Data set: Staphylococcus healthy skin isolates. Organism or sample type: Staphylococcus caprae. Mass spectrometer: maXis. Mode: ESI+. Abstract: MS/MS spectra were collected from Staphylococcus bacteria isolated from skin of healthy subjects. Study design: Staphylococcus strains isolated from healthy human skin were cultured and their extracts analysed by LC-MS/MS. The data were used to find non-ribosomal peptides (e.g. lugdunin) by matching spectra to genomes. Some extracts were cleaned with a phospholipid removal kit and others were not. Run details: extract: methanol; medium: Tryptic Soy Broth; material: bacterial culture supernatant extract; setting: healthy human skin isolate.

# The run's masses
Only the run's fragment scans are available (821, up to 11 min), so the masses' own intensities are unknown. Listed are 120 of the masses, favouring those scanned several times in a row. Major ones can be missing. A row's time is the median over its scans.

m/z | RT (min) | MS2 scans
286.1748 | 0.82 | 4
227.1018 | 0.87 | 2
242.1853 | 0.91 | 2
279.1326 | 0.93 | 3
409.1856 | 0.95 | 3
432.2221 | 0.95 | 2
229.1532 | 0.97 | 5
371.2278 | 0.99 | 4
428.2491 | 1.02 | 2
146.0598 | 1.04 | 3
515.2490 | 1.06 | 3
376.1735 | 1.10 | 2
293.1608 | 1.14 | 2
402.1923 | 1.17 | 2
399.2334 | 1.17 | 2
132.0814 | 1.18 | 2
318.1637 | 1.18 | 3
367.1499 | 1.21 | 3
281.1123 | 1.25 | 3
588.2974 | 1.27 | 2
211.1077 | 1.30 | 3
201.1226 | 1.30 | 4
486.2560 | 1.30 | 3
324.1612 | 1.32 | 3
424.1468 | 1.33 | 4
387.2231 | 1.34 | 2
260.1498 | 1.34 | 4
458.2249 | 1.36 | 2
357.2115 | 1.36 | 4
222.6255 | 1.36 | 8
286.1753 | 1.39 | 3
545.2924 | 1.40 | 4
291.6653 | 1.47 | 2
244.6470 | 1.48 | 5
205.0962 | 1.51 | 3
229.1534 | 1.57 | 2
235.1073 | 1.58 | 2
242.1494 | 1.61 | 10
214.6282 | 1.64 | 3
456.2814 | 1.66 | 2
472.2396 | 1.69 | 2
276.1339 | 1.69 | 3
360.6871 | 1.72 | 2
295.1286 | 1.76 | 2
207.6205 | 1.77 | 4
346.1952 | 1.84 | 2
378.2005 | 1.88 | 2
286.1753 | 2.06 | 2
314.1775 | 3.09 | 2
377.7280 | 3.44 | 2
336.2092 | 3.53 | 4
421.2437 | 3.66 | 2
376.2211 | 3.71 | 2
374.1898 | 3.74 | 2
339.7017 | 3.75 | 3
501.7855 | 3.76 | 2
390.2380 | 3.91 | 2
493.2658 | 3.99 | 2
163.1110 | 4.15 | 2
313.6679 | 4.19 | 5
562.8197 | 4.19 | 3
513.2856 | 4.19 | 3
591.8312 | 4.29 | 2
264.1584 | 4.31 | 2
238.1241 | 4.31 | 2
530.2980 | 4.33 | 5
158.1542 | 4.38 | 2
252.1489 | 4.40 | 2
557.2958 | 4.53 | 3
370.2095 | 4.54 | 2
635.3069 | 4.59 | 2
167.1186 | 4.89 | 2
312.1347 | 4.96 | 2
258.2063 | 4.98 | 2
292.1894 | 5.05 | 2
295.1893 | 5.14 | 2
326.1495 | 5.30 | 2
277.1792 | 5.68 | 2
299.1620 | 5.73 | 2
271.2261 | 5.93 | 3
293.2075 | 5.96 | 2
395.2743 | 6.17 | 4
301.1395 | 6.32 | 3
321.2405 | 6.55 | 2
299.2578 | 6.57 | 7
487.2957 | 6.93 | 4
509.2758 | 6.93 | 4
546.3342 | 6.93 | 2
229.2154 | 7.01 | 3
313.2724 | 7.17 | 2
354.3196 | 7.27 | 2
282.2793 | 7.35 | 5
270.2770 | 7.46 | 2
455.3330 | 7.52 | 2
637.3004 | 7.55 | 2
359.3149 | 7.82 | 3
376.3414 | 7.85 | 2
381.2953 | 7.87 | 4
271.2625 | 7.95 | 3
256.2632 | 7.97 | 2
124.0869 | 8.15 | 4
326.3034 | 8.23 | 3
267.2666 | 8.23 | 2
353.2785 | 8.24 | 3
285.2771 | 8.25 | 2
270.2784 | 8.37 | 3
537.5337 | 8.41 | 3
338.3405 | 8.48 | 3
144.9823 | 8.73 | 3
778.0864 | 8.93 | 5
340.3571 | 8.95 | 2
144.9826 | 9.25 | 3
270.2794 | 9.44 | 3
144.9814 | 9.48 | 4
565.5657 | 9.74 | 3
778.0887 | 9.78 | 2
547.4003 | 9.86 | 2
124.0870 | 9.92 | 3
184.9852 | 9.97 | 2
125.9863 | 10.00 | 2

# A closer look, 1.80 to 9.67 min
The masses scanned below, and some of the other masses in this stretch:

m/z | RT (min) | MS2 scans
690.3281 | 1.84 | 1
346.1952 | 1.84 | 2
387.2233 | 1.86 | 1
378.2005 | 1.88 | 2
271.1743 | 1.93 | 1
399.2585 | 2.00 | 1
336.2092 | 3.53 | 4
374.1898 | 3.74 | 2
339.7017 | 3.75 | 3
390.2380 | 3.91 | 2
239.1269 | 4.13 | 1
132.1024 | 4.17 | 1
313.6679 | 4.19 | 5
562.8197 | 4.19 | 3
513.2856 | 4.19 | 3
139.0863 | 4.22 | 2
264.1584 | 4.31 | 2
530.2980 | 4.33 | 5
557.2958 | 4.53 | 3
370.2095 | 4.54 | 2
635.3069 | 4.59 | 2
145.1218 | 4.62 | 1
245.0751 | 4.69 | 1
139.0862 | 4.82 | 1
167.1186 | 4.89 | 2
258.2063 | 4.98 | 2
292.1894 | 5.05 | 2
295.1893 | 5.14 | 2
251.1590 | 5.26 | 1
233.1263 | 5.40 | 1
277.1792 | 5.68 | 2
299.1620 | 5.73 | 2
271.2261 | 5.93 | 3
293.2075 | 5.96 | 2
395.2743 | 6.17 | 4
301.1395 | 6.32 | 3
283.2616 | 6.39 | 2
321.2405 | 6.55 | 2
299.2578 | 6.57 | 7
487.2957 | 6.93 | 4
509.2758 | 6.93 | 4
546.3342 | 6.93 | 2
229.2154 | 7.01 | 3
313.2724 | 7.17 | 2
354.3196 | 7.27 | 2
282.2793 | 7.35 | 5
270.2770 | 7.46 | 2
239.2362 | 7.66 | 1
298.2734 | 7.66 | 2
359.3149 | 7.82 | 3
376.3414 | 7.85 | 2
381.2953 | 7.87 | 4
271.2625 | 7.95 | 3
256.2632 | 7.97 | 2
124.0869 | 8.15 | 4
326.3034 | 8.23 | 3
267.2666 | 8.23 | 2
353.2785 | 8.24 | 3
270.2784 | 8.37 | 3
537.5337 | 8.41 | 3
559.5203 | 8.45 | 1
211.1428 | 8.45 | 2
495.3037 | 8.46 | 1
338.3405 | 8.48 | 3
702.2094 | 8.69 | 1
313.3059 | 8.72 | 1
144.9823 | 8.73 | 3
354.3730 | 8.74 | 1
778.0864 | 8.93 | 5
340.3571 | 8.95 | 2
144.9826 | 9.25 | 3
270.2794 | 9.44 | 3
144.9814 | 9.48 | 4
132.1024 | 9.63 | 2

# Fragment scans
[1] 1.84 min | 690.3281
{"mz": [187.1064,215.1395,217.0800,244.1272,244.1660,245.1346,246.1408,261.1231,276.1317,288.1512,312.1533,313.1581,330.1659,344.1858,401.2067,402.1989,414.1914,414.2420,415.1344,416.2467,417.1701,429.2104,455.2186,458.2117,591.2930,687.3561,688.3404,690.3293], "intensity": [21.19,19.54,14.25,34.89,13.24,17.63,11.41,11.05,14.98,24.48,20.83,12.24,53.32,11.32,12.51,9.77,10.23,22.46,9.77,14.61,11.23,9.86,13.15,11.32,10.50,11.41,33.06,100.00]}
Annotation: Likely formula C28H47N7O13 ([M+H]+, ion C28H48N7O13+). This scan alone may not settle the call. (p = 0.74).
Peaks: 187.1064 C8H15N2O3+ | 215.1395 C10H19N2O3+ | 244.1660 C11H22N3O3+ | 261.1231 C14H17N2O3+ | 690.3293 C28H48N7O13+ precursor

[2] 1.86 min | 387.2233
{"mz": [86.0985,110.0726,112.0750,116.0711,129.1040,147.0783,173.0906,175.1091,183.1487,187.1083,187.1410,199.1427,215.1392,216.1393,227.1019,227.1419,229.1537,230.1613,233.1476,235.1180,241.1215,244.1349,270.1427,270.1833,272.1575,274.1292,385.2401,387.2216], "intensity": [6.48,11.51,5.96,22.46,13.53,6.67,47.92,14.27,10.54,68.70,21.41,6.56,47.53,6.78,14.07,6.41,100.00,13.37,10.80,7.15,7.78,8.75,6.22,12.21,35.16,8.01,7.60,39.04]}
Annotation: Likely formula C17H30N4O6 ([M+H]+, ion C17H31N4O6+). (p = 0.83).
Peaks: 112.0750 C6H10NO+ | 116.0711 C5H10NO2+ | 173.0906 C7H13N2O3+ | 175.1091 C7H15N2O3+ | 183.1487 C10H19N2O+ | 187.1083 C8H15N2O3+ | 199.1427 C10H19N2O2+ | 215.1392 C10H19N2O3+ | 216.1393 C14H18NO+ | 227.1019 C10H15N2O4+ | 229.1537 C11H21N2O3+ | 233.1476 C10H21N2O4+ | 235.1180 C10H19O6+ | 244.1349 C15H18NO2+ | 270.1427 C12H20N3O4+ | 272.1575 C12H22N3O4+ | 274.1292 C12H20NO6+ | 387.2216 C17H31N4O6+ precursor

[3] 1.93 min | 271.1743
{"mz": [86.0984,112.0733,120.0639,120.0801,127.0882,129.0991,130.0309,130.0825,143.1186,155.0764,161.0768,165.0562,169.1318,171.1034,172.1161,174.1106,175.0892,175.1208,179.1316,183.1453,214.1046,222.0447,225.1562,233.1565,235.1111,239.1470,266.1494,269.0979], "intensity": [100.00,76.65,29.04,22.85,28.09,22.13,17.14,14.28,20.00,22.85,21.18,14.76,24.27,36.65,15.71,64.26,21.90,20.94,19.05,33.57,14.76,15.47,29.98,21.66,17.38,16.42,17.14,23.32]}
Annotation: Mass differences fit CH4O to 239.1470. By mass alone: 120.0639 C4H10NO3+.

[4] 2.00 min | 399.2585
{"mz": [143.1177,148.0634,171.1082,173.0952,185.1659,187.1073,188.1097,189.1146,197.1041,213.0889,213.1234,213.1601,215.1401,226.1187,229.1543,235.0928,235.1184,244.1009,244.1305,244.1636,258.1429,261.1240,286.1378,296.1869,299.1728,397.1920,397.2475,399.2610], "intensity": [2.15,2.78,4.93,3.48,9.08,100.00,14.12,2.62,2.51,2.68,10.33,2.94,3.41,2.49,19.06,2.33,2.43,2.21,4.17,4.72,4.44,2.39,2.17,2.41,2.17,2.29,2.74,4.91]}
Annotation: Tentative composition C19H35N4O5+. (p = 0.65).
Peaks: 185.1659 C10H21N2O+ | 187.1073 C8H15N2O3+ | 213.1234 C10H17N2O3+ | 229.1543 C11H21N2O3+ | 244.1305 C10H18N3O4+ | 244.1636 C11H22N3O3+ | 258.1429 C11H20N3O4+ | 399.2610 C19H35N4O5+ precursor

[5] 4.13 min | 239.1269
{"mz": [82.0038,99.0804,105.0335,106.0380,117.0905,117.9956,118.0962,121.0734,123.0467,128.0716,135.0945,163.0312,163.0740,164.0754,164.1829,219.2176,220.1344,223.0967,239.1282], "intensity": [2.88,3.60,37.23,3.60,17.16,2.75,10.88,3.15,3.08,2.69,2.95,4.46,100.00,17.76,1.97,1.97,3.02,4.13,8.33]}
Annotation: Likely formula C13H18O4 ([M+H]+, ion C13H19O4+). (p = 0.97).
Peaks: 105.0335 C7H5O+ | 117.0905 C6H13O2+ | 163.0740 C10H11O2+ (C3H8O2 lost) | 223.0967 C12H15O4+ (CH4 lost) | 239.1282 C13H19O4+ precursor

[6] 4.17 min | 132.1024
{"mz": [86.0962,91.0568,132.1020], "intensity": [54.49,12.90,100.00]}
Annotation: Likely formula C6H13NO2 ([M+H]+, ion C6H14NO2+). (p = 0.98).
Possible structures for C6H13NO2 [M+H]+ (probability): Leucine, CC(C)CC(N)C(=O)O 9% | Isoleucine, CCC(C)C(N)C(=O)O 5% | Norleucine, CCCCC(N)C(=O)O 4% | none of these 82%
Peaks: 86.0962 C5H12N+ (CH2O2 lost) | 132.1020 C6H14NO2+ precursor

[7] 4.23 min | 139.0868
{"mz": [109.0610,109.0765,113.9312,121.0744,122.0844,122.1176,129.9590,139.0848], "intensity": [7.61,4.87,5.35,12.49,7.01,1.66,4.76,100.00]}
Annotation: Composition C7H11N2O+; not identified further. (p = 0.94).
Peaks: 109.0765 C6H9N2+ (CH2O lost) | 121.0744 C7H9N2+ (H2O lost) | 139.0848 C7H11N2O+ precursor

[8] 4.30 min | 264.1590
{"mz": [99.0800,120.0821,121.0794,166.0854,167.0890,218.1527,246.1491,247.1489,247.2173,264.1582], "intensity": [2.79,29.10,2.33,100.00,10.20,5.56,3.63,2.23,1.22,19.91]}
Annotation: Putatively Phe-C6:0 (C15H21NO3, [M+H]+): CCCCCC(=O)NC(Cc1ccccc1)C(=O)O.
Peaks: 99.0800 C6H11O+ (piece *C(=O)CCCCC) | 120.0821 C8H10N+ phenylalanine immonium | 166.0854 C9H12NO2+ (piece *NC(Cc1ccccc1)C(=O)O) | 218.1527 C14H20NO+ (CH2O2 lost) | 264.1582 C15H22NO3+ precursor

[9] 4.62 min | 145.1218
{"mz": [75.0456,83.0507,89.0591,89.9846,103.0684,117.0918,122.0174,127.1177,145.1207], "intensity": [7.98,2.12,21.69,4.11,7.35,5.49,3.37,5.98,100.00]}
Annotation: Likely formula C8H16O2 ([M+H]+, ion C8H17O2+). (p = 0.96).
Possible structures for C8H16O2 [M+H]+ (probability): octanoate, CCCCCCCC(=O)O 49% | Methyl heptanoate, CCCCCCC(=O)OC 15% | Butyl butyrate, CCCCOC(=O)CCC 4% | none of these 32%
Peaks: 75.0456 C3H7O2+ (C5H10 lost) | 83.0507 C5H7O+ | 117.0918 C6H13O2+ (C2H4 lost) | 145.1207 C8H17O2+ precursor

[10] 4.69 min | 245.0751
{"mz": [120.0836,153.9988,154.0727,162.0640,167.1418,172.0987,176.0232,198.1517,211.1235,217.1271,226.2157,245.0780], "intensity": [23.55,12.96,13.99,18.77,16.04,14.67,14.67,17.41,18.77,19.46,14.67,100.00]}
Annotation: Tentative composition C12H14NaO4+. This ion alone may not settle the call.

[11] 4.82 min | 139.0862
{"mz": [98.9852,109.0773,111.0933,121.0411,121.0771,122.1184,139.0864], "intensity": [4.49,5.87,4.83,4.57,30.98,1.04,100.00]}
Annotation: Tentative composition C7H11N2O+. (p = 0.79).
Peaks: 109.0773 C6H9N2+ (CH2O lost) | 111.0933 C6H11N2+ (CO lost) | 121.0771 C7H9N2+ (H2O lost) | 139.0864 C7H11N2O+ precursor

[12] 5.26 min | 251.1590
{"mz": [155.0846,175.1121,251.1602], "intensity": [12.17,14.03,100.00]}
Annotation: Tentative composition C13H24NaO3+. This ion alone may not settle the call.

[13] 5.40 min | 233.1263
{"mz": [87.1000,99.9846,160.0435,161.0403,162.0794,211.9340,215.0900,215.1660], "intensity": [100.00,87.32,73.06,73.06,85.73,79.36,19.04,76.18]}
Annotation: Composition C11H18N2NaO2+; not identified further. This ion alone may not settle the call.

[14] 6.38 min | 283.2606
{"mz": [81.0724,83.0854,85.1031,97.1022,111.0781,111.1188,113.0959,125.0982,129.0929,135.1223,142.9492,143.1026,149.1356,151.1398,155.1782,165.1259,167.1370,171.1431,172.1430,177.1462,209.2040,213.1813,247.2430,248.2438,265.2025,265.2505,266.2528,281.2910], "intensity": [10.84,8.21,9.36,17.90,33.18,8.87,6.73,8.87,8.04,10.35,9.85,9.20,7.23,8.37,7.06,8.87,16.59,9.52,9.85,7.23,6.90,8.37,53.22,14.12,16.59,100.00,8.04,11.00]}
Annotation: Composition C18H35O2+; not identified further. (p = 0.97).
Peaks: 83.0854 C6H11+ | 97.1022 C7H13+ | 113.0959 C7H13O+ | 155.1782 C11H23+ | 247.2430 C18H31+ (2 H2O lost) | 265.2505 C18H33O+ (H2O lost)

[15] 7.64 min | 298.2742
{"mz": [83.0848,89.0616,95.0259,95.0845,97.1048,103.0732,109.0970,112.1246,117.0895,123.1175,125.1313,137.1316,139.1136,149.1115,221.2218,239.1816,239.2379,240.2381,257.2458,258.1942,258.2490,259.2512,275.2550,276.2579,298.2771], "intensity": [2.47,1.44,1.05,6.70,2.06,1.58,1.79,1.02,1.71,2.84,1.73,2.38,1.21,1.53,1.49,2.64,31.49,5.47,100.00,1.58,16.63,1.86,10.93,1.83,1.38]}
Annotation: Composition C18H36NO2+; not identified further. (p = 0.95).
Peaks: 95.0845 C7H11+ | 239.2379 C16H31O+ (C2H5NO lost) | 257.2458 C16H33O2+ (C2H3N lost) | 298.2771 C18H36NO2+ precursor

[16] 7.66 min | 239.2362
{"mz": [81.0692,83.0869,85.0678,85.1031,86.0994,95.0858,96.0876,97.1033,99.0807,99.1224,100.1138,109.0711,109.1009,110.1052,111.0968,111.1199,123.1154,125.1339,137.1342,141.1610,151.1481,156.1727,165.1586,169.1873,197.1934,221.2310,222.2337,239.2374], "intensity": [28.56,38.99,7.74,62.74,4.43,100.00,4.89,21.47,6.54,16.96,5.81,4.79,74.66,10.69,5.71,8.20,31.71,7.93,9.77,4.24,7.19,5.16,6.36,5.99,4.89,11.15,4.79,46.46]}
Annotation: Composition C16H31O+; not identified further. (p = 1.00). Likely class: Fatty Acyls.
Peaks: 81.0692 C6H9+ | 83.0869 C6H11+ | 95.0858 C7H11+ | 99.0807 C6H11O+ | 109.1009 C8H13+ | 123.1154 C9H15+ | 125.1339 C9H17+ | 151.1481 C11H19+ (C5H12O lost) | 239.2374 C16H31O+ precursor

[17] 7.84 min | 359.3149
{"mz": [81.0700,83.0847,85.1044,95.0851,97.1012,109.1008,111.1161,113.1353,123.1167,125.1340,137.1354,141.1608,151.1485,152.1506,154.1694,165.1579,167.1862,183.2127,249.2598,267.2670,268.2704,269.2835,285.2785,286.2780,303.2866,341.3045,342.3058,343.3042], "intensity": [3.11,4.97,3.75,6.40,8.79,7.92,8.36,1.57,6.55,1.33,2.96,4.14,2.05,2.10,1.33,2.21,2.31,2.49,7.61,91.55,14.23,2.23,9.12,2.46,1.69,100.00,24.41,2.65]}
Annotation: Composition C21H43O4+; not identified further. (p = 1.00). Likely class: Glycerolipids.
Peaks: 83.0847 C6H11+ | 95.0851 C7H11+ | 97.1012 C7H13+ | 109.1008 C8H13+ | 111.1161 C8H15+ | 123.1167 C9H15+ | 249.2598 C18H33+ | 267.2670 C18H35O+ (C3H8O3 lost) | 285.2785 C18H37O2+ (C3H6O2 lost) | 341.3045 C21H41O3+ (H2O lost)

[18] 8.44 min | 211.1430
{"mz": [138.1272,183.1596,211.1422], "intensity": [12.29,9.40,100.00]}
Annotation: Likely formula C11H18N2O2 ([M+H]+, ion C11H19N2O2+). This scan alone may not settle the call. (p = 0.73).
Possible structures for C11H18N2O2 [M+H]+ (probability): Cyclo(proline-leucine), CC(C)CC1NC(=O)C2CCCN2C1=O 29% | CC(C)C1N=C(O)C2(C)CCCN2C1=O 3% | none of these 68%
Peaks: 138.1272 C9H16N+ (C2H3NO2 lost) | 211.1422 C11H19N2O2+ precursor

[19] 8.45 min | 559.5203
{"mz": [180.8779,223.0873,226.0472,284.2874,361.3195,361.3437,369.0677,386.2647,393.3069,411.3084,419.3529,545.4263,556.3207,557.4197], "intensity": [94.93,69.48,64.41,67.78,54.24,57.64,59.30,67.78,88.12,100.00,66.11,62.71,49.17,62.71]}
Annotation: Composition C34H68N2NaO2+; not identified further. This ion alone may not settle the call.

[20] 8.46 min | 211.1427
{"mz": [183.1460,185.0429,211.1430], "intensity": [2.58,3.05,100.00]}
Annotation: Composition C11H19N2O2+; not identified further. This scan alone may not settle the call.

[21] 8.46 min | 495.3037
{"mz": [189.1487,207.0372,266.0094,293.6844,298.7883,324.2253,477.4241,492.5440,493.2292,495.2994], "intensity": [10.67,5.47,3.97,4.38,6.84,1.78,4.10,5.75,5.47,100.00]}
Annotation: Composition C29H45NaO3P+; not identified further. This ion alone may not settle the call.

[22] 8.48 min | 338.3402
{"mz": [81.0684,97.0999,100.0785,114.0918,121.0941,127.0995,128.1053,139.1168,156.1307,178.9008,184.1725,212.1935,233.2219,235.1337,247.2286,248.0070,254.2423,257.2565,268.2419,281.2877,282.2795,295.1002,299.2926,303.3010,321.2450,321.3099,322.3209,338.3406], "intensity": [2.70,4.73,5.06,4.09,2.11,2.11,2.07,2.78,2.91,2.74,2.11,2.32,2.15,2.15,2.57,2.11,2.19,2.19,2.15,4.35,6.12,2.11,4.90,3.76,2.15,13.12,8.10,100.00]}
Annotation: Tentative composition C22H44NO+.

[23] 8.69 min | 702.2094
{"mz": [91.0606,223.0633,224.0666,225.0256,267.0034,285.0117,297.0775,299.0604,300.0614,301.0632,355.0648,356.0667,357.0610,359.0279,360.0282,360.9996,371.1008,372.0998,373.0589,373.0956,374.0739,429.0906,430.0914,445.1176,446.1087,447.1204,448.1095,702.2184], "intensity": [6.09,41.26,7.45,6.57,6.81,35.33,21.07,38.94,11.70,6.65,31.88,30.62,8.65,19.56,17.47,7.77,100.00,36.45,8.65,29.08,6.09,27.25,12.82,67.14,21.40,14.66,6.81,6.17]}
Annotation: Likely siloxane background ion. (p = 0.95)

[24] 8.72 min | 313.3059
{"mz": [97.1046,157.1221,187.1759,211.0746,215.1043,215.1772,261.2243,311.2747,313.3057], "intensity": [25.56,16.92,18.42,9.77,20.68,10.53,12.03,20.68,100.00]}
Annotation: Tentative composition C20H41O2+. This scan alone may not settle the call.

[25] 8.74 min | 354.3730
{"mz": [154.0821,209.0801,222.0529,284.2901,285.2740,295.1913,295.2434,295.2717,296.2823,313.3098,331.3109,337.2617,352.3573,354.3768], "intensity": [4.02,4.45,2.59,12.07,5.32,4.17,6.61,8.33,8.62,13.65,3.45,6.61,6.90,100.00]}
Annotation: Tentative composition C23H48NO+. This scan alone may not settle the call.

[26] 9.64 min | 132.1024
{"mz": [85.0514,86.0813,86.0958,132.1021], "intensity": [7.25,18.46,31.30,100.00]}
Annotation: Likely formula C6H13NO2 ([M+H]+, ion C6H14NO2+). (p = 0.92).
Peaks: 86.0958 C5H12N+ (CH2O2 lost) | 132.1021 C6H14NO2+ precursor

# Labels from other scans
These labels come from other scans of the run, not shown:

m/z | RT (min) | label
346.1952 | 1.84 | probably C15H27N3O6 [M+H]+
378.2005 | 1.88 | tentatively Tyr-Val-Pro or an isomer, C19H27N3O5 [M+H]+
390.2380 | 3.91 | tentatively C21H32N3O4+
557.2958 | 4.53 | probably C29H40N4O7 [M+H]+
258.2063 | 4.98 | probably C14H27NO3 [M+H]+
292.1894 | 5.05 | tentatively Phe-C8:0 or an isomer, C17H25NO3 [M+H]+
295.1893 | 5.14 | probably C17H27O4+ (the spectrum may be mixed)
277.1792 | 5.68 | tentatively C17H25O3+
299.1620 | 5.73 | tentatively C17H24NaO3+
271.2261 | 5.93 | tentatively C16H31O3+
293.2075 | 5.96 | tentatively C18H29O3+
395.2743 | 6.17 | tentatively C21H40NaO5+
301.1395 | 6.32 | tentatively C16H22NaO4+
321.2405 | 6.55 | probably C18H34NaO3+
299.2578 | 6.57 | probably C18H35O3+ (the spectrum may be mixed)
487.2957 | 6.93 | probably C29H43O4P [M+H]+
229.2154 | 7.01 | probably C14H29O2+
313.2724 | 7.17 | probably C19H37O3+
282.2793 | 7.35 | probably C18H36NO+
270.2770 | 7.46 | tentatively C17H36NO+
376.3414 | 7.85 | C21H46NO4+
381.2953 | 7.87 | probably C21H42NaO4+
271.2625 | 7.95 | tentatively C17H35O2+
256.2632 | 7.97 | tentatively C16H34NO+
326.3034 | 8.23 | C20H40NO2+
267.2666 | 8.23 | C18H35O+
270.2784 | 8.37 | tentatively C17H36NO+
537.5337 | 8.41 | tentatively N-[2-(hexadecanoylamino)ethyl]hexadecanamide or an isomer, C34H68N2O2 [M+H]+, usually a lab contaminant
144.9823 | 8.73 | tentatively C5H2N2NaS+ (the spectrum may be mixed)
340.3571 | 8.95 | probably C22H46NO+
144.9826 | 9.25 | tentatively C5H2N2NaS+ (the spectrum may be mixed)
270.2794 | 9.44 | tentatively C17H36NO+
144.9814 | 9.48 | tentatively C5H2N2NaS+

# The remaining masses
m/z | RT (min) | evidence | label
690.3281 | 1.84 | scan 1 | probably C28H47N7O13 [M+H]+
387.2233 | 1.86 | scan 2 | probably C17H30N4O6 [M+H]+
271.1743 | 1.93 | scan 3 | no label
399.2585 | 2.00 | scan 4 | tentatively C19H35N4O5+
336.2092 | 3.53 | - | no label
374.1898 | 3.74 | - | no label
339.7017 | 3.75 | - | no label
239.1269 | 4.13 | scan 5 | probably C13H18O4 [M+H]+
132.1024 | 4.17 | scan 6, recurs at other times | probably C6H13NO2 [M+H]+ (perhaps background, or a peak's tail)
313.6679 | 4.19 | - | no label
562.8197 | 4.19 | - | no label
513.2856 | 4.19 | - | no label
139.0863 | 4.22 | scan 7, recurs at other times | C7H11N2O+ (perhaps background, or a peak's tail)
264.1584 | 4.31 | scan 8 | putatively Phe-C6:0, C15H21NO3 [M+H]+
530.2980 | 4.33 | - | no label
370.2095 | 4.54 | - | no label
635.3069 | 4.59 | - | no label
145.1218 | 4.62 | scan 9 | probably C8H16O2 [M+H]+
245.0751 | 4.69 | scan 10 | tentatively C12H14NaO4+
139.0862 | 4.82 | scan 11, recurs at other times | tentatively C7H11N2O+ (perhaps background, or a peak's tail)
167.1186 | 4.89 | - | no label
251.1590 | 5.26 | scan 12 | tentatively C13H24NaO3+
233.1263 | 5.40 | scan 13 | probably C11H18N2NaO2+
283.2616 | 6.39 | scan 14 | C18H35O2+
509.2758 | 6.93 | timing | probably [M+Na]+ of the molecule that gives 487.2957 (C29H43O4P)
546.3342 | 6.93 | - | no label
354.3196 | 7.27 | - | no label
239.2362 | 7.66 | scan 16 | C16H31O+
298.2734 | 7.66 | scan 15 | C18H36NO2+
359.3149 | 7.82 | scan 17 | C21H43O4+
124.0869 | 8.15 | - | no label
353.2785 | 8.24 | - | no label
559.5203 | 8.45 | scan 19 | probably C34H68N2NaO2+
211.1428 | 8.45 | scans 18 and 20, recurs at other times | probably C11H18N2O2 [M+H]+ (perhaps background, or a peak's tail)
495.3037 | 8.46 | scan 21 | probably C29H45NaO3P+
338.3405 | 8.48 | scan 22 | tentatively C22H44NO+
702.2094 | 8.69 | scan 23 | probably a siloxane background ion
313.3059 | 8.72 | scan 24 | tentatively C20H41O2+
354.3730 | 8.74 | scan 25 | tentatively C23H48NO+
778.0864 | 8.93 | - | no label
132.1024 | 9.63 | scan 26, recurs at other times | probably C6H13NO2 [M+H]+ (perhaps background, or a peak's tail)

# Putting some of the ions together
- At 6.93 min, 2 masses probably come from one molecule, C29H43O4P: 487.2957 [M+H]+ and 509.2758 [M+Na]+.